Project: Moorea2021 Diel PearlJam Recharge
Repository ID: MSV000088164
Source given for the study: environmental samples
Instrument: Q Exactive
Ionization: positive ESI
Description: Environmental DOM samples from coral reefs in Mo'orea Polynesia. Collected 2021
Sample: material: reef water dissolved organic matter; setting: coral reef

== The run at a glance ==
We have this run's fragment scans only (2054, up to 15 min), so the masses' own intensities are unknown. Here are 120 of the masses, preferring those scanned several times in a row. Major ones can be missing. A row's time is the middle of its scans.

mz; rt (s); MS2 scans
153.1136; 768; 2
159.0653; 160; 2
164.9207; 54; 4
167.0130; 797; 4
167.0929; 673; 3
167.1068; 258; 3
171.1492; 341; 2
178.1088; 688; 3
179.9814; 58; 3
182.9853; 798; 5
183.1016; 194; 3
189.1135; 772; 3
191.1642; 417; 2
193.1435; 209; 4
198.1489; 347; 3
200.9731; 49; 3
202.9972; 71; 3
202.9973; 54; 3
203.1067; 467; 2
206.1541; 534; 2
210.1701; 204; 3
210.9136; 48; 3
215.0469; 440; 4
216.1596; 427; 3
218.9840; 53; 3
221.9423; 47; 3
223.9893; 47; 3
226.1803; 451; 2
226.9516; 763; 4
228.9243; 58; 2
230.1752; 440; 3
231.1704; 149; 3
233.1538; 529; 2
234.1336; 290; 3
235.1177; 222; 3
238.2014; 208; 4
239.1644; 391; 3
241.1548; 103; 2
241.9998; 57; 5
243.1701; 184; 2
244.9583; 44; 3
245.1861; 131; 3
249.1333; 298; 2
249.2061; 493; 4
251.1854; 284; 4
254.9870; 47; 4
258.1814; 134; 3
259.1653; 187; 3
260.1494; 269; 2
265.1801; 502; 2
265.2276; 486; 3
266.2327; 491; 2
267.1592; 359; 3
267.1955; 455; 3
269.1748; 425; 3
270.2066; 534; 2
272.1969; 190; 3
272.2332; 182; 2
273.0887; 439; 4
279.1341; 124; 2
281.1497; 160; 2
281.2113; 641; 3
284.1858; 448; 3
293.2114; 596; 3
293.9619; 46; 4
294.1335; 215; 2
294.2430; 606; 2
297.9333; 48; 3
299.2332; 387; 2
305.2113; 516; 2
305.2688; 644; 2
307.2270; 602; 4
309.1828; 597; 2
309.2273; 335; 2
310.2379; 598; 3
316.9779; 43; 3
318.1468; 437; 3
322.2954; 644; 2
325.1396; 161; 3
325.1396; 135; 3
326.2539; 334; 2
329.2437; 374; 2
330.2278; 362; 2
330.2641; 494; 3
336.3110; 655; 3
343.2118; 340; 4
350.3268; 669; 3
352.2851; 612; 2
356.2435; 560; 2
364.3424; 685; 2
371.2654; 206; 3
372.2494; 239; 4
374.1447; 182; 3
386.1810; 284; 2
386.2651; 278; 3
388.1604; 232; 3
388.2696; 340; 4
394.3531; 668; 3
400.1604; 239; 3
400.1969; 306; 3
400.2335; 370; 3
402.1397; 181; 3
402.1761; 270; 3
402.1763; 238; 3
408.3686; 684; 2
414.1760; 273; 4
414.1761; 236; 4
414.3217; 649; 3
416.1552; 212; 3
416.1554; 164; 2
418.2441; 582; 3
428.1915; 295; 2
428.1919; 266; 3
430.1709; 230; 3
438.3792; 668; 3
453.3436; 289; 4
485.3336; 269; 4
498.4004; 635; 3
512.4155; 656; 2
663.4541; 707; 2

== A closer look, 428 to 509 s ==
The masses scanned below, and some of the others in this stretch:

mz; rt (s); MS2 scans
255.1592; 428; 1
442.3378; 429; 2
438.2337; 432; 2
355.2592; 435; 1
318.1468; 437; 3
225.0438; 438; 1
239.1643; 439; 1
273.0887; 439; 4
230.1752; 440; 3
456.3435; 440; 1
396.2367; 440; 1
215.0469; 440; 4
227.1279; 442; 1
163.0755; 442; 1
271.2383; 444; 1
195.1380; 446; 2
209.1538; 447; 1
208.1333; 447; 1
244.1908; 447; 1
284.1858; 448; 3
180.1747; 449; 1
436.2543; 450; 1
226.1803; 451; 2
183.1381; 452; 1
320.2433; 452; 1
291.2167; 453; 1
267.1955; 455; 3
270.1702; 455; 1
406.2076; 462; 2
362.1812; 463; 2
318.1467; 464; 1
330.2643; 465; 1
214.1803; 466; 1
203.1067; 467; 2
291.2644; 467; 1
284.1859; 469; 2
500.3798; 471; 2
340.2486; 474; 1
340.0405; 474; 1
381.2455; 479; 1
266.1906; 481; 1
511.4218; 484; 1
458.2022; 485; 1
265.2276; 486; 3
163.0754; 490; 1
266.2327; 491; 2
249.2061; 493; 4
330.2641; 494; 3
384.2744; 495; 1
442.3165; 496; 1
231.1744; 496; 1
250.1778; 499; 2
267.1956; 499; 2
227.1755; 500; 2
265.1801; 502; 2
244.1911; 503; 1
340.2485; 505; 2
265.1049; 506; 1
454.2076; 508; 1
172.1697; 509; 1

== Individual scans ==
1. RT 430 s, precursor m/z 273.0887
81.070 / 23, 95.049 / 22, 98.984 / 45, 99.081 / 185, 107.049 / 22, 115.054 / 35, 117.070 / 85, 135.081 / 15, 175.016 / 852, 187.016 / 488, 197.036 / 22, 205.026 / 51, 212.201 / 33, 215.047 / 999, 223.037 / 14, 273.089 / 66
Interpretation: Ion formula probably C12H18O5P+. (p = 0.78).
Assigned peaks:
- 273.089 = C12H18O5P+ precursor
- 215.047 = C9H12O4P+ (loss of C3H6O)
- 205.026 = C7H10O5P+ (loss of C5H8)
- 187.016 = C7H8O4P+ (loss of C5H10O)
- 175.016 = C6H8O4P+ (loss of C6H10O)
- 117.070 = C9H9+
- 99.081 = C6H11O+
- 98.984 = H4O4P+

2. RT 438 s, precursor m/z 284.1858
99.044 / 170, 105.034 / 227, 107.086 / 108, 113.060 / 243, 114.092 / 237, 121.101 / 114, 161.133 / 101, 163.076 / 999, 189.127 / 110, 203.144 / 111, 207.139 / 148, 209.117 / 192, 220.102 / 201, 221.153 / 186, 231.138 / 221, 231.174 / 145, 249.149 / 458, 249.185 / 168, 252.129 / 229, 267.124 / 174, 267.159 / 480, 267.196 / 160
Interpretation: The ion is C15H26NO4+. (p = 0.97).
Assigned peaks:
- 267.159 = C15H23O4+ (loss of NH3)
- 249.149 = C15H21O3+ (loss of H2O + NH3)
- 231.138 = C15H19O2+ (loss of 2 H2O + NH3)
- 221.153 = C14H21O2+ (loss of CH5NO2)
- 209.117 = C12H17O3+ (loss of C3H9NO)
- 207.139 = C13H19O2+ (loss of C2H7NO2)
- 203.144 = C14H19O+
- 189.127 = C13H17O+
- 161.133 = C12H17+
- 121.101 = C9H13+
- 113.060 = C6H9O2+
- 107.086 = C8H11+
- 105.034 = C7H5O+
- 99.044 = C5H7O2+

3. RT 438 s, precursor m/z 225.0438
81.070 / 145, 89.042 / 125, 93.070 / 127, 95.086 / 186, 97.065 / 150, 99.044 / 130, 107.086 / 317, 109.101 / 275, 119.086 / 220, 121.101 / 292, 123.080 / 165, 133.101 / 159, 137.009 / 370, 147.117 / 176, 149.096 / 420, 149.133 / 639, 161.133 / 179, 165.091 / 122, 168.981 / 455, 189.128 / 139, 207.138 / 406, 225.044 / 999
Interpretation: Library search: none. No formula scored well. Losses from the precursor: C4H8 to 168.981. Fragments with one fitting formula: 99.044 C5H7O2+, 97.065 C6H9O+, 93.070 C7H9+, 81.070 C6H9+.

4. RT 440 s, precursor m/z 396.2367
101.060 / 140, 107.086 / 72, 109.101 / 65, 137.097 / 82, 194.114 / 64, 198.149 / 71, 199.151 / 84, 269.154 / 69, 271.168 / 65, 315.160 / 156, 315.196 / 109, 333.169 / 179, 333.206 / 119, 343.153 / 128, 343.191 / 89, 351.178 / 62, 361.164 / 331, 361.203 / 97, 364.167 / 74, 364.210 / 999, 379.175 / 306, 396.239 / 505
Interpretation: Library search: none. No formula scored well. Losses from the precursor: CH4O to 364.210. Fragments with one fitting formula: 137.097 C9H13O+, 109.101 C8H13+, 107.086 C8H11+, 101.060 C5H9O2+.

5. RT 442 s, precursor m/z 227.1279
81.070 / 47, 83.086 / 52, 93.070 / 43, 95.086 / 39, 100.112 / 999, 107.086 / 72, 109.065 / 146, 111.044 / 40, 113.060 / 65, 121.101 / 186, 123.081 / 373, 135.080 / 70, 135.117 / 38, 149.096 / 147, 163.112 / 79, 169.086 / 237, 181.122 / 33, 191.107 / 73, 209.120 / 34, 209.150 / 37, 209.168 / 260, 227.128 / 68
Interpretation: Ion C12H19O4+, likely [M+H]+ of C12H18O4; structure open.

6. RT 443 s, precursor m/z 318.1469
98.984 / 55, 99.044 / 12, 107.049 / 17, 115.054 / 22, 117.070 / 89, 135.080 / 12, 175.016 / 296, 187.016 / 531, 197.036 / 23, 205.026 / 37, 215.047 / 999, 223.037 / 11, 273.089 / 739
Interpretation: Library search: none. Tentative formulas, best first: C14H25NO5P+ 0.60. Top candidate: [M+H]+ of C14H24NO5P. If C14H25NO5P+: peaks explained: 273.089 C12H18O5P+, 215.047 C9H12O4P+, 187.016 C7H8O4P+, 175.016 C6H8O4P+, 117.070 C9H9+, 98.984 H4O4P+. Losses from the precursor: C2H7N to 273.089.

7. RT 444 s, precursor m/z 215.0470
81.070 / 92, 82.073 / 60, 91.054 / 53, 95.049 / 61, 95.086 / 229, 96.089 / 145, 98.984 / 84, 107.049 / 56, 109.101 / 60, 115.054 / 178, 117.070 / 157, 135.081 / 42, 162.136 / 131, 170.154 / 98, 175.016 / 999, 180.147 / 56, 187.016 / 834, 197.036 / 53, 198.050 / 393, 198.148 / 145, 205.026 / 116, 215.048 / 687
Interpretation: Ion formula probably C9H12O4P+. (p = 0.53).
Assigned peaks:
- 215.048 = C9H12O4P+ precursor
- 197.036 = C9H10O3P+ (loss of H2O)
- 187.016 = C7H8O4P+ (loss of C2H4)
- 175.016 = C6H8O4P+ (loss of C3H4)
- 135.081 = C9H11O+ (loss of HPO3)
- 117.070 = C9H9+ (loss of H3PO4)
- 115.054 = C9H7+
- 107.049 = C7H7O+
- 98.984 = H4O4P+
- 95.086 = C7H11+
- 95.049 = C6H7O+
- 91.054 = C7H7+
- 81.070 = C6H9+

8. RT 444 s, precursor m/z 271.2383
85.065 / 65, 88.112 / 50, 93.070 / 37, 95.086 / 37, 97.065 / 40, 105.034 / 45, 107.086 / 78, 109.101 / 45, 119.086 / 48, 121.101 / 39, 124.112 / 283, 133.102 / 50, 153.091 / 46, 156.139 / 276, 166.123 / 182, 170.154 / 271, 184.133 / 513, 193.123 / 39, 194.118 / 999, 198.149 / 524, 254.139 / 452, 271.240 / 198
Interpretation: Ion C15H31N2O2+, likely [M+H]+ of C15H30N2O2; structure open. (p = 0.94).
Assigned peaks:
- 271.240 = C15H31N2O2+ precursor
- 198.149 = C11H20NO2+ (loss of C4H11N)
- 184.133 = C10H18NO2+ (loss of C5H13N)
- 170.154 = C10H20NO+
- 156.139 = C9H18NO+
- 133.102 = C10H13+
- 124.112 = C8H14N+
- 119.086 = C9H11+
- 109.101 = C8H13+
- 107.086 = C8H11+
- 105.034 = C7H5O+
- 97.065 = C6H9O+
- 88.112 = C5H14N+
- 85.065 = C5H9O+

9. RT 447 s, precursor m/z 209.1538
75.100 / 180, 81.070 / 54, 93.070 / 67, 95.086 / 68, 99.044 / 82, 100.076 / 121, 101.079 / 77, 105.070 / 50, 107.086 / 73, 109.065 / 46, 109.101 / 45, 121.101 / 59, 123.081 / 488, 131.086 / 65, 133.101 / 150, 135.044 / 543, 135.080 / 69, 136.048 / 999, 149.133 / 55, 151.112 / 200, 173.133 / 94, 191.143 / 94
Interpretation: Ion C13H21O2+, likely [M+H]+ of C13H20O2; structure open.

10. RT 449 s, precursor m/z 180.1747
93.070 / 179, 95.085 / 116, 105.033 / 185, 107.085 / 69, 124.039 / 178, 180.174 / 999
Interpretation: The ion is C12H22N+. May be an in-source fragment. (p = 0.98).
Assigned peaks:
- 180.174 = C12H22N+ precursor
- 107.085 = C8H11+ (loss of C4H11N)
- 95.085 = C7H11+ (loss of C5H11N)
- 93.070 = C7H9+ (loss of C5H13N)

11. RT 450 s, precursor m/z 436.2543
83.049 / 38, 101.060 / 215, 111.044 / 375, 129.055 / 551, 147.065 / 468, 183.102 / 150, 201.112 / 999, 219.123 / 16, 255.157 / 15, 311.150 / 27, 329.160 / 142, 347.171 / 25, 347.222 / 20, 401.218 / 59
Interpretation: [M+NH4]+ of C20H34O9, probably (AA-BD)2 linear, O=C(O)CCCCC(=O)OCCCCOC(=O)CCCCC(=O)OCCCCO. (p = 0.82).
Assigned peaks:
- 401.218 = C20H33O8+ (loss of H2O + NH3)
- 201.112 = C10H17O4+
- 183.102 = C10H15O3+
- 147.065 = C6H11O4+ (piece *OC(=O)CCCCC(=O)O)
- 129.055 = C6H9O3+
- 111.044 = C6H7O2+
- 101.060 = C5H9O2+ (piece *CCCCC(=O)O)
Structure candidates for C20H34O9 [M+NH4]+, most likely first:
- (AA-BD)2 linear, O=C(O)CCCCC(=O)OCCCCOC(=O)CCCCC(=O)OCCCCO: 82%
- none of these: 18%

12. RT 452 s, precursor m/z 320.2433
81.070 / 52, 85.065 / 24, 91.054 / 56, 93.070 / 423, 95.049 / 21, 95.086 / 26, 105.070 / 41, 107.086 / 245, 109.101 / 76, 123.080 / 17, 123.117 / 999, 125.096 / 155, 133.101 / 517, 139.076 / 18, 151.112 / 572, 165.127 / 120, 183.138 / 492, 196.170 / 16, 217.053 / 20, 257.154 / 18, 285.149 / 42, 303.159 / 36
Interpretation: Ion C16H34NO5+, likely [M+NH4]+ of C16H30O5; structure open. (p = 0.89).
Assigned peaks:
- 165.127 = C11H17O+
- 151.112 = C10H15O+
- 133.101 = C10H13+
- 125.096 = C8H13O+
- 123.117 = C9H15+
- 109.101 = C8H13+
- 107.086 = C8H11+
- 105.070 = C8H9+
- 93.070 = C7H9+
- 91.054 = C7H7+
- 81.070 = C6H9+

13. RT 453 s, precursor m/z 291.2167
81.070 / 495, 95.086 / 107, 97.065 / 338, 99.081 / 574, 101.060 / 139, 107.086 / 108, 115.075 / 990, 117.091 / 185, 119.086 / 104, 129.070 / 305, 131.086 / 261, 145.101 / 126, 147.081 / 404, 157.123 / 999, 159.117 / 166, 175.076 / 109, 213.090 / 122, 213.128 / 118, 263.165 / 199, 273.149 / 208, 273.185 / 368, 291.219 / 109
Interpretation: Ion C15H31O5+, likely [M+H]+ of C15H30O5; structure open. (p = 0.82).
Assigned peaks:
- 291.219 = C15H31O5+ precursor
- 159.117 = C12H15+
- 157.123 = C9H17O2+
- 147.081 = C10H11O+
- 145.101 = C11H13+
- 131.086 = C10H11+
- 129.070 = C10H9+
- 119.086 = C9H11+
- 117.091 = C6H13O2+
- 115.075 = C6H11O2+
- 107.086 = C8H11+
- 101.060 = C5H9O2+
- 99.081 = C6H11O+
- 97.065 = C6H9O+
- 95.086 = C7H11+
- 81.070 = C6H9+

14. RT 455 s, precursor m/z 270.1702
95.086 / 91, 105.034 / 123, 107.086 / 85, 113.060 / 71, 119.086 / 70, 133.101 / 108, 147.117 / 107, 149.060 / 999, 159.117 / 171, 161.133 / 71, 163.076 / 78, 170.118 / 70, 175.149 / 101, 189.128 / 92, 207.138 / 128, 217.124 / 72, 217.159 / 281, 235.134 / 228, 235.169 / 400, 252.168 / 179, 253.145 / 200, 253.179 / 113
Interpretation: Ion C14H24NO4+, likely [M+NH4]+ of C14H20O4; structure open. Some main peaks are unassigned, so the spectrum may be mixed.

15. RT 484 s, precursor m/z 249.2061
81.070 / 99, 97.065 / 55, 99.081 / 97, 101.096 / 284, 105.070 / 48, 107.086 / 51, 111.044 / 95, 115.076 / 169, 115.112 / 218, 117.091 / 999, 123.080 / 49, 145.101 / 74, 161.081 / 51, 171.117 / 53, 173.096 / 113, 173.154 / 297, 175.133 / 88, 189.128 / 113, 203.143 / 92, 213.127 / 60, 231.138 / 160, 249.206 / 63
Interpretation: Ion C13H29O4+, likely [M+H]+ of C13H28O4; structure open. (p = 0.89).
Assigned peaks:
- 249.206 = C13H29O4+ precursor
- 175.133 = C9H19O3+ (loss of C4H10O)
- 173.154 = C10H21O2+ (loss of C3H8O2)
- 123.080 = C8H11O+
- 117.091 = C6H13O2+
- 115.112 = C7H15O+
- 115.076 = C6H11O2+
- 107.086 = C8H11+
- 105.070 = C8H9+
- 101.096 = C6H13O+
- 99.081 = C6H11O+
- 97.065 = C6H9O+
- 81.070 = C6H9+

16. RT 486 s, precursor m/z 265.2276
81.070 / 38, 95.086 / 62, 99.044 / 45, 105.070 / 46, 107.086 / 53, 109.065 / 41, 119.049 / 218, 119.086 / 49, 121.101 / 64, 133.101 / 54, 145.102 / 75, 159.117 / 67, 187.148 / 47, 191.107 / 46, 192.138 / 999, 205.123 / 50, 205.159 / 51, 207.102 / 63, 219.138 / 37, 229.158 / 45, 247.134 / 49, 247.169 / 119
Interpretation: Ion formula probably C16H29N2O+. This spectrum alone may not be enough to confirm it. (p = 0.76).
Assigned peaks:
- 205.159 = C14H21O+ (loss of C2H8N2)
- 192.138 = C12H18NO+ (loss of C4H11N)
- 187.148 = C14H19+
- 145.102 = C11H13+
- 133.101 = C10H13+
- 121.101 = C9H13+
- 119.086 = C9H11+
- 119.049 = C8H7O+
- 109.065 = C7H9O+
- 107.086 = C8H11+
- 105.070 = C8H9+
- 95.086 = C7H11+

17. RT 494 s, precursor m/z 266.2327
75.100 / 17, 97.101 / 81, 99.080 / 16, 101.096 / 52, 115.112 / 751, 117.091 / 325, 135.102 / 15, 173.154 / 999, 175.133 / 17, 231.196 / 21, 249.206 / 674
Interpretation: Comes out with scan 15, and the two masses fit one molecule, C13H28O4, as [M+H]+ there and [M+NH4]+ here. [M+NH4]+ of C13H28O4, probably Tri(propylene glycol) butyl ether, CCCCOCC(C)OCC(C)OCC(C)O. (p = 0.71).
Assigned peaks:
- 249.206 = C13H29O4+ (loss of NH3)
- 173.154 = C10H21O2+ (piece *C(C)COC(C)COCCCC)
- 117.091 = C6H13O2+ (piece *CC(C)OCC(C)O)
- 115.112 = C7H15O+ (piece *C(C)COCCCC)
- 101.096 = C6H13O+
- 97.101 = C7H13+
Structure candidates for C13H28O4 [M+NH4]+, most likely first:
- Tri(propylene glycol) butyl ether, CCCCOCC(C)OCC(C)OCC(C)O: 71%
- 3-[3-(3-butoxypropoxy)propoxy]propan-1-ol, CCCCOCCCOCCCOCCCO: 8%
- none of these: 21%

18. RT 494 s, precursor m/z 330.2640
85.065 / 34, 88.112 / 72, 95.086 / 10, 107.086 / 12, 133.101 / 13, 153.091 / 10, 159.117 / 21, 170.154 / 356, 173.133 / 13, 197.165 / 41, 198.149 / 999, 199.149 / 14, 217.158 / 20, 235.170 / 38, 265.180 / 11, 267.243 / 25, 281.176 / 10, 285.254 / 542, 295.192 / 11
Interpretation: Ion formula probably C18H36NO4+. This scan alone may not settle the call. (p = 0.86).
Assigned peaks:
- 198.149 = C11H20NO2+
- 170.154 = C10H20NO+
- 88.112 = C5H14N+

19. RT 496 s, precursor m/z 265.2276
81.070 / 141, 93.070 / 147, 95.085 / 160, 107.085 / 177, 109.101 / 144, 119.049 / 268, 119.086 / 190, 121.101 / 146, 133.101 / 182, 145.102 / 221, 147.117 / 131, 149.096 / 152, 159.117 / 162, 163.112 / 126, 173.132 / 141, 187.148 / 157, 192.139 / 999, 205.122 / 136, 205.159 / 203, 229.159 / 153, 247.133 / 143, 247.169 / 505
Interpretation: Ion formula probably C16H29N2O+. This spectrum alone may not be enough to confirm it. (p = 0.68).
Assigned peaks:
- 205.159 = C14H21O+ (loss of C2H8N2)
- 192.139 = C12H18NO+ (loss of C4H11N)
- 187.148 = C14H19+
- 173.132 = C13H17+
- 163.112 = C11H15O+
- 149.096 = C10H13O+
- 147.117 = C11H15+
- 145.102 = C11H13+
- 133.101 = C10H13+
- 121.101 = C9H13+
- 119.086 = C9H11+
- 119.049 = C8H7O+
- 109.101 = C8H13+
- 107.085 = C8H11+
- 95.085 = C7H11+
- 93.070 = C7H9+
- 81.070 = C6H9+

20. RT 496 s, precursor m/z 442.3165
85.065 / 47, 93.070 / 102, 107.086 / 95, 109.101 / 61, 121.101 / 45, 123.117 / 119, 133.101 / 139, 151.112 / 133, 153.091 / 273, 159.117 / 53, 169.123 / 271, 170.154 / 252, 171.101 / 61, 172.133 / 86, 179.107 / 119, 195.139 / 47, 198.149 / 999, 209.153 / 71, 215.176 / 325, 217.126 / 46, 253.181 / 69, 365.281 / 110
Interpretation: Ion formula probably C24H44NO6+. (p = 0.57).
Assigned peaks:
- 253.181 = C15H25O3+
- 209.153 = C13H21O2+
- 198.149 = C11H20NO2+
- 195.139 = C12H19O2+
- 179.107 = C11H15O2+
- 172.133 = C9H18NO2+
- 171.101 = C9H15O3+
- 170.154 = C10H20NO+
- 169.123 = C10H17O2+
- 159.117 = C12H15+
- 153.091 = C9H13O2+
- 151.112 = C10H15O+
- 133.101 = C10H13+
- 123.117 = C9H15+
- 121.101 = C9H13+
- 109.101 = C8H13+
- 107.086 = C8H11+
- 93.070 = C7H9+
- 85.065 = C5H9O+

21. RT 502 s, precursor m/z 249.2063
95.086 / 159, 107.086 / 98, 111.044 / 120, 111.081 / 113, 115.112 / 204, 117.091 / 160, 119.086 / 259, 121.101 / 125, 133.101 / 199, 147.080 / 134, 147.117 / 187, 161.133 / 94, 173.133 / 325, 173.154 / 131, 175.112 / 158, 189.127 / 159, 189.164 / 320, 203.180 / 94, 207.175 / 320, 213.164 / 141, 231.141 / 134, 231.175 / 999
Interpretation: Elutes with scan 17, and together they fit one molecule, C13H28O4, as [M+NH4]+ there and [M+H]+ here. The ion is then C13H29O4+.

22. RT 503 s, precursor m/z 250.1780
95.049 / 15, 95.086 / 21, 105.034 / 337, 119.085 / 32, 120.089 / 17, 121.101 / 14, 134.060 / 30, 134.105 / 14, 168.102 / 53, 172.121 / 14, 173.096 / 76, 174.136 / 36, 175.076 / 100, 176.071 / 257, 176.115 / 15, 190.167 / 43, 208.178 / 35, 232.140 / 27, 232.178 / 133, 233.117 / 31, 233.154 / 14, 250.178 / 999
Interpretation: The ion is C13H25NNaO2+. This ion alone may not settle the call.

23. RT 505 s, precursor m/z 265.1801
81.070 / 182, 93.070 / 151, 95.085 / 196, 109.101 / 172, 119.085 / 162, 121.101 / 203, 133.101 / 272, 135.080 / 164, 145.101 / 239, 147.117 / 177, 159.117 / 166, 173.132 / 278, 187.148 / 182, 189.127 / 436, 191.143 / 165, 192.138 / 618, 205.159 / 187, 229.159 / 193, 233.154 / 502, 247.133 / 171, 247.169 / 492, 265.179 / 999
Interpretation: The ion is C16H25O3+. (p = 1.00).
Assigned peaks:
- 265.179 = C16H25O3+ precursor
- 247.169 = C16H23O2+ (loss of H2O)
- 233.154 = C15H21O2+ (loss of CH4O)
- 229.159 = C16H21O+ (loss of 2 H2O)
- 205.159 = C14H21O+ (loss of C2H4O2)
- 191.143 = C13H19O+ (loss of C3H6O2)
- 189.127 = C13H17O+ (loss of C3H8O2)
- 187.148 = C14H19+ (loss of C2H6O3)
- 173.132 = C13H17+ (loss of C3H8O3)
- 159.117 = C12H15+
- 147.117 = C11H15+
- 145.101 = C11H13+
- 135.080 = C9H11O+
- 133.101 = C10H13+
- 121.101 = C9H13+
- 119.085 = C9H11+
- 109.101 = C8H13+
- 95.085 = C7H11+
- 93.070 = C7H9+
- 81.070 = C6H9+

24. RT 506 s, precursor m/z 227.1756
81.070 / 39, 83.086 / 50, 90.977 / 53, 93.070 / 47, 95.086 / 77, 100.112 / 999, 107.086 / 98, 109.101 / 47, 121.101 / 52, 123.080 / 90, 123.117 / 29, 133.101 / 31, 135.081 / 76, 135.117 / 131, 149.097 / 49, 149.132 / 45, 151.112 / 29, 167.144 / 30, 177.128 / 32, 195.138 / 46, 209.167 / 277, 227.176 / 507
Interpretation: The ion is C12H23N2O2+. This scan alone may not settle the call. (p = 0.95).
Assigned peaks:
- 227.176 = C12H23N2O2+ precursor
- 149.132 = C11H17+ (loss of CH6N2O2)
- 149.097 = C10H13O+
- 135.117 = C10H15+ (loss of C2H8N2O2)
- 135.081 = C9H11O+
- 123.080 = C8H11O+
- 121.101 = C9H13+
- 109.101 = C8H13+
- 107.086 = C8H11+
- 100.112 = C6H14N+
- 95.086 = C7H11+
- 93.070 = C7H9+
- 83.086 = C6H11+

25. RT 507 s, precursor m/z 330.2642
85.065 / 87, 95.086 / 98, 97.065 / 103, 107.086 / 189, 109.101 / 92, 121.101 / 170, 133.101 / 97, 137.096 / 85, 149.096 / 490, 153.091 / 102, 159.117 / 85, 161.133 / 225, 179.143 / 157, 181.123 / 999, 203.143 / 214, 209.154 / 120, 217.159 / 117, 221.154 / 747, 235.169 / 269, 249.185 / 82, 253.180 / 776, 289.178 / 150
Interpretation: Ion formula probably C18H36NO4+. (p = 0.75).
Assigned peaks:
- 253.180 = C15H25O3+
- 249.185 = C16H25O2+
- 235.169 = C15H23O2+
- 217.159 = C15H21O+
- 181.123 = C11H17O2+
- 179.143 = C12H19O+
- 161.133 = C12H17+
- 159.117 = C12H15+
- 153.091 = C9H13O2+
- 149.096 = C10H13O+
- 137.096 = C9H13O+
- 133.101 = C10H13+
- 121.101 = C9H13+
- 109.101 = C8H13+
- 107.086 = C8H11+
- 97.065 = C6H9O+
- 95.086 = C7H11+
- 85.065 = C5H9O+

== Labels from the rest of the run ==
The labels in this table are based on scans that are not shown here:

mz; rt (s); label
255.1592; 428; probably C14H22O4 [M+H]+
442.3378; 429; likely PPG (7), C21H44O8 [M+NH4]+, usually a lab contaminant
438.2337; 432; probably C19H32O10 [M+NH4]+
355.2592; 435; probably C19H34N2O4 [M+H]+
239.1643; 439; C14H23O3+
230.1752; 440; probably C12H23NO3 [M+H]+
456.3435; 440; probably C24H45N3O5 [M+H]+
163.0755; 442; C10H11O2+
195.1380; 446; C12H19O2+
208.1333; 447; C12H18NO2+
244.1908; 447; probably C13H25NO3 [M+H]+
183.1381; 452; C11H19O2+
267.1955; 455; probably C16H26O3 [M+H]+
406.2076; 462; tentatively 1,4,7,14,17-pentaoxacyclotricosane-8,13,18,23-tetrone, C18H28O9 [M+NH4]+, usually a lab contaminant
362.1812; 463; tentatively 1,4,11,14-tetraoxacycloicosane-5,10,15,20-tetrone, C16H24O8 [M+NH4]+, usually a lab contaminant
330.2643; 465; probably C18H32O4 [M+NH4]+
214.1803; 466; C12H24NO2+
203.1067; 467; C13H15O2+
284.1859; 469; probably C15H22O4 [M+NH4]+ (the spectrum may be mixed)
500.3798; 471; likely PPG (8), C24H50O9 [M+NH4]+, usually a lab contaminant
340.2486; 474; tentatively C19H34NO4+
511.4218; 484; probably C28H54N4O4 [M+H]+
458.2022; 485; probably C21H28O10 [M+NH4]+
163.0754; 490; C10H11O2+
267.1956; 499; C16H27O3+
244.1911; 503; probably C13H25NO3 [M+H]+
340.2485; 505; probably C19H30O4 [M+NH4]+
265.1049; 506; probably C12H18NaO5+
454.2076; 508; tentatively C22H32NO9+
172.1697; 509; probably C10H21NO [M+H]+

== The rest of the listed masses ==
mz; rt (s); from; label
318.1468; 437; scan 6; unlabelled
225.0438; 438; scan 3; unlabelled
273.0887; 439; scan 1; tentatively C12H18O5P+
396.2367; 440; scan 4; unlabelled
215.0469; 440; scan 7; tentatively C9H12O4P+
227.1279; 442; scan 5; probably C12H18O4 [M+H]+
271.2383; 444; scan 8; probably C15H30N2O2 [M+H]+
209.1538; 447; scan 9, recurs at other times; probably C13H20O2 [M+H]+ (perhaps background, or a peak's tail)
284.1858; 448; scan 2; C15H26NO4+
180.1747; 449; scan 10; C12H22N+
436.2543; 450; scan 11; likely (AA-BD)2 linear, C20H34O9 [M+NH4]+, usually a lab contaminant
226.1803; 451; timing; probably [M+H-H2O]+ of the molecule that gives 244.1908 (C13H25NO3)
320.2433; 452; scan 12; probably C16H30O5 [M+NH4]+
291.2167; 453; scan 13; probably C15H30O5 [M+H]+
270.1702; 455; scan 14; probably C14H20O4 [M+NH4]+ (the spectrum may be mixed)
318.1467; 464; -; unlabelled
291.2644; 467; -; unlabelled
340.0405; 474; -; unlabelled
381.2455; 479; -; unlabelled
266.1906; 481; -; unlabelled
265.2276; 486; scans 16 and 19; tentatively C16H29N2O+
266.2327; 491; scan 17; likely Tri(propylene glycol) butyl ether, C13H28O4 [M+NH4]+, usually a lab contaminant
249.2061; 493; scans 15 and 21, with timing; probably [M+H]+ of the molecule that gives 266.2327 (likely Tri(propylene glycol) butyl ether), usually a lab contaminant
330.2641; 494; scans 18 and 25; tentatively C18H36NO4+
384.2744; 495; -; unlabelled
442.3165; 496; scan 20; tentatively C24H44NO6+
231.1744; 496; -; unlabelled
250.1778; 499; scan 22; probably C13H25NNaO2+
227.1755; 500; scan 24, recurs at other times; probably C12H23N2O2+ (perhaps background, or a peak's tail)
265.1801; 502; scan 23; C16H25O3+

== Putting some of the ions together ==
- At 447 s, 2 masses probably come from one molecule, C13H25NO3: 244.1908 [M+H]+ and 226.1803 [M+H-H2O]+.
- At 491 s, 2 masses probably come from one molecule, likely Tri(propylene glycol) butyl ether (C13H28O4), usually a lab contaminant: 266.2327 [M+NH4]+ and 249.2061 [M+H]+.